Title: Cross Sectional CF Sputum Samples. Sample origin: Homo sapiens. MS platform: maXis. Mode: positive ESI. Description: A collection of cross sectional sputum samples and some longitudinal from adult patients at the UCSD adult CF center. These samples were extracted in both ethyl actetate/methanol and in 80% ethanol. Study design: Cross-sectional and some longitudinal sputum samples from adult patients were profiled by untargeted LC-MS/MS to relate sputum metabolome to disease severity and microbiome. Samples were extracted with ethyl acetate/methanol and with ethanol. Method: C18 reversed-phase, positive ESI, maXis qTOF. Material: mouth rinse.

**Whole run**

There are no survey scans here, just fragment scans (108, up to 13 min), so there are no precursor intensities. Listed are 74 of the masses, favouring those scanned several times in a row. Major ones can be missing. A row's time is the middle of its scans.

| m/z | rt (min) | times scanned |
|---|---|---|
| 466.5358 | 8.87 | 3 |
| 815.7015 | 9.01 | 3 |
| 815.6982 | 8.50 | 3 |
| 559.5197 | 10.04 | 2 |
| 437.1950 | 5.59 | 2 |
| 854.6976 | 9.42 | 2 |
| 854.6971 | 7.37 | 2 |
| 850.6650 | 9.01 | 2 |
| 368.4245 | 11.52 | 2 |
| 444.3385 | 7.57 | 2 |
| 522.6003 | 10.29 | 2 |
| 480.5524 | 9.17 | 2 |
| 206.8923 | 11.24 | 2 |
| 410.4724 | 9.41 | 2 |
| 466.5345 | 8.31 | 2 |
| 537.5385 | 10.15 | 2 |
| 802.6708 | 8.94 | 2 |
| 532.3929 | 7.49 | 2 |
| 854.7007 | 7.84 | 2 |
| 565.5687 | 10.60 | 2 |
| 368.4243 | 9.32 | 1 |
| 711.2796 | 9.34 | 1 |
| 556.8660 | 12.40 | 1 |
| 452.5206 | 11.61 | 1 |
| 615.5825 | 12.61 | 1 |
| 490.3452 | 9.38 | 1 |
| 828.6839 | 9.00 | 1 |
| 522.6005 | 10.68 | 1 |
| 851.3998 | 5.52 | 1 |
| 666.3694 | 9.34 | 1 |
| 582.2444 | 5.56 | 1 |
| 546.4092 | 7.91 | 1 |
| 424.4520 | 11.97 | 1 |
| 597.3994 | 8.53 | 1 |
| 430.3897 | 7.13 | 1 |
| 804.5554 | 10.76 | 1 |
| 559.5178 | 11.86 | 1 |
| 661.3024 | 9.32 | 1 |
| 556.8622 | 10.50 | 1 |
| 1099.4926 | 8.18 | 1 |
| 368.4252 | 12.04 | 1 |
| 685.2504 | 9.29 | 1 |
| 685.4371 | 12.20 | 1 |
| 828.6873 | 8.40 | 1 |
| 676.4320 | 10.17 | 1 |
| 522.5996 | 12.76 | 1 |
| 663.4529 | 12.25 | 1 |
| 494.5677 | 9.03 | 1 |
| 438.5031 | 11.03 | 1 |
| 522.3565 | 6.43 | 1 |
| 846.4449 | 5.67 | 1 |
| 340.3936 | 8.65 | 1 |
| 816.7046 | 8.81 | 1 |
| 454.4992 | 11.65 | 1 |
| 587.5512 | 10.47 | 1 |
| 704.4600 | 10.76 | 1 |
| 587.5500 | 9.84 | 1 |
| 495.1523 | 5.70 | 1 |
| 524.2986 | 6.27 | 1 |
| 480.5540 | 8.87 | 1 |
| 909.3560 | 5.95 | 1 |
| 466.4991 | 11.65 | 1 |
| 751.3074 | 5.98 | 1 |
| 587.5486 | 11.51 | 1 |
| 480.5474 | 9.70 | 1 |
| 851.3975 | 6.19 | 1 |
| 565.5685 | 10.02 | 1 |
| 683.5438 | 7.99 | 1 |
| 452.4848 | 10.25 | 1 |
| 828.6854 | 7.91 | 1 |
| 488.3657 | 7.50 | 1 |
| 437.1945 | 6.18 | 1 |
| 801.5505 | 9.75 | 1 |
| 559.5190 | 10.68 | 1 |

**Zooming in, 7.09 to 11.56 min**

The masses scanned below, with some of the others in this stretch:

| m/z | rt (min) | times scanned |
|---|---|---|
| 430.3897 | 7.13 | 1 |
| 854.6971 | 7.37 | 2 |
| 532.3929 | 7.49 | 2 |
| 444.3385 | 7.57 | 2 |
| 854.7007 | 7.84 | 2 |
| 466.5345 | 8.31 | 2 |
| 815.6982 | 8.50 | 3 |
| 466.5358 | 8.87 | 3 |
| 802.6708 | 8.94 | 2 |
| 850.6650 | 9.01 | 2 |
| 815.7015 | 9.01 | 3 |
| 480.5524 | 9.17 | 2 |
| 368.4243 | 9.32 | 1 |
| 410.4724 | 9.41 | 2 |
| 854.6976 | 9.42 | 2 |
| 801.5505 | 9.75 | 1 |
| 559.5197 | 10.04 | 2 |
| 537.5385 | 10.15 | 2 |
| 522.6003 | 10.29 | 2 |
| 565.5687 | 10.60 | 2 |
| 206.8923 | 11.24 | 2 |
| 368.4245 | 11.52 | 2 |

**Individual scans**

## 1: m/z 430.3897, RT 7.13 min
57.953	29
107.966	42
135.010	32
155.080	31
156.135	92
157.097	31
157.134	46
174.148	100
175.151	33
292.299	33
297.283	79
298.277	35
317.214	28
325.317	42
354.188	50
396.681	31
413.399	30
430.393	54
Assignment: Best ion formula, uncertain: C25H52NO4+. This scan alone may not settle the call.

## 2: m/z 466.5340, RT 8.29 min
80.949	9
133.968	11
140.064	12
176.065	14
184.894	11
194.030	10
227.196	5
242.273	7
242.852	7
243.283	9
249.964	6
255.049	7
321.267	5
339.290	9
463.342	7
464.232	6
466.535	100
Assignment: Best ion formula, uncertain: C32H68N+. This scan alone may not settle the call.

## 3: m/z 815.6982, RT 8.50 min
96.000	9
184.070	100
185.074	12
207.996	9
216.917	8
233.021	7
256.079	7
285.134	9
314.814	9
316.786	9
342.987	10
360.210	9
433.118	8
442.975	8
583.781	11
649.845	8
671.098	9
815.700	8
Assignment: Best ion formula, uncertain: C47H96N2O6P+. This scan alone may not settle the call.

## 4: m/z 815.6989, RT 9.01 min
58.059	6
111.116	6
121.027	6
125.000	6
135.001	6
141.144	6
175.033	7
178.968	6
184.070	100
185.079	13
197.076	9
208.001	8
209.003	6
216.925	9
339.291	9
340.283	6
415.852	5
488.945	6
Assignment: Ion formula C47H96N2O6P+; adduct and structure open.

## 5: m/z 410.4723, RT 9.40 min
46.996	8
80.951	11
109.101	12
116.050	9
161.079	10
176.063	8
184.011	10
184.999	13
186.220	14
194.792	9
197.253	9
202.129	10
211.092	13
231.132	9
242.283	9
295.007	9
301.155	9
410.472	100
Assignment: Best ion formula, uncertain: C28H60N+.

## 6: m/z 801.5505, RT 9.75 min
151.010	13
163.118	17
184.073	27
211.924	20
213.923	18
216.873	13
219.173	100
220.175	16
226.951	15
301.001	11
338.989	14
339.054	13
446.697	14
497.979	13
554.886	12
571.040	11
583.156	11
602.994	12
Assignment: Best ion formula, uncertain: C48H73N4O6+. This scan alone may not settle the call. Much of the strong signal is not assigned to this ion.

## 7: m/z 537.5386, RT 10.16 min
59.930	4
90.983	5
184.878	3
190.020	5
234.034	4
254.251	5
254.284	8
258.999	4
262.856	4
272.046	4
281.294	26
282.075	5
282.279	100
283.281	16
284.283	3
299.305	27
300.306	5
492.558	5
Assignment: Best ion formula, uncertain: C34H69N2O2+. This scan alone may not settle the call.
Fragment ions:
- 299.305 = C18H39N2O+
- 282.279 = C18H36NO+
- 281.294 = C18H37N2+
- 254.284 = C17H36N+
Chance of each structure for C34H68N2O2 [M+H]+:
- N-[2-(hexadecanoylamino)ethyl]hexadecanamide, CCCCCCCCCCCCCCCC(=O)NCCNC(=O)CCCCCCCCCCCCCCC 0.13
- not listed 0.87

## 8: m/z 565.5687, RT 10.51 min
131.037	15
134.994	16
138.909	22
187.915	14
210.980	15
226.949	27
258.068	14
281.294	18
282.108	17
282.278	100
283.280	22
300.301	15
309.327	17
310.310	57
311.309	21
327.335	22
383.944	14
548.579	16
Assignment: Best ion formula, uncertain: C36H73N2O2+. The call may need more than this one scan. Much of the strong signal is not assigned to this ion.

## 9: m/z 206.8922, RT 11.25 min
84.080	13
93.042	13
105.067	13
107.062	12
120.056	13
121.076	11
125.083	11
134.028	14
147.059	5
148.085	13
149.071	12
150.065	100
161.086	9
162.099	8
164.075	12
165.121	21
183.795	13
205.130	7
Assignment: Unknown.

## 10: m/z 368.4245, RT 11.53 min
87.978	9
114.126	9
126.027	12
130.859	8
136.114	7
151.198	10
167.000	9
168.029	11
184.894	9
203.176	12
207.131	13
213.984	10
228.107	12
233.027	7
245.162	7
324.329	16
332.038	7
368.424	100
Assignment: Best ion formula, uncertain: C25H54N+.

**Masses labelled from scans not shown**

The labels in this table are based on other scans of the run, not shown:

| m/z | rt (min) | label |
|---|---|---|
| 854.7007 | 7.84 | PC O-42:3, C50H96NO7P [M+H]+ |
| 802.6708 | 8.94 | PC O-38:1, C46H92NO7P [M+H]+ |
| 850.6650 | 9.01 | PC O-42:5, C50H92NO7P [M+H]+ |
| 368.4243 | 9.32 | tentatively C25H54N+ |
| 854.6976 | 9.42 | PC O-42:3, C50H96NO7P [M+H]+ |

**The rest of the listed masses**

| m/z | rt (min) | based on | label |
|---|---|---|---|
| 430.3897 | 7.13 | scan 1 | tentatively C25H52NO4+ |
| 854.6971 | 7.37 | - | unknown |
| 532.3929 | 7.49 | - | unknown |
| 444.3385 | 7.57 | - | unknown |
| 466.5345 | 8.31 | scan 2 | tentatively C32H68N+ |
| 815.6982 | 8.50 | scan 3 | tentatively C47H96N2O6P+ |
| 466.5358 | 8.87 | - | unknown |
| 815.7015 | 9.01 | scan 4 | probably C47H96N2O6P+ |
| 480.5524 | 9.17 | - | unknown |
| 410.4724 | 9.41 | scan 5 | tentatively C28H60N+ |
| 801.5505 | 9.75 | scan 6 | tentatively C48H73N4O6+ (the spectrum may be mixed) |
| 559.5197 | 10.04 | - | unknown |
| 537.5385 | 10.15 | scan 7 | tentatively C34H69N2O2+ |
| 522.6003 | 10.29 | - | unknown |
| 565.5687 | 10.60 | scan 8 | tentatively C36H73N2O2+ (the spectrum may be mixed) |
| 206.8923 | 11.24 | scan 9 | unknown |
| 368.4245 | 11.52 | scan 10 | tentatively C25H54N+ |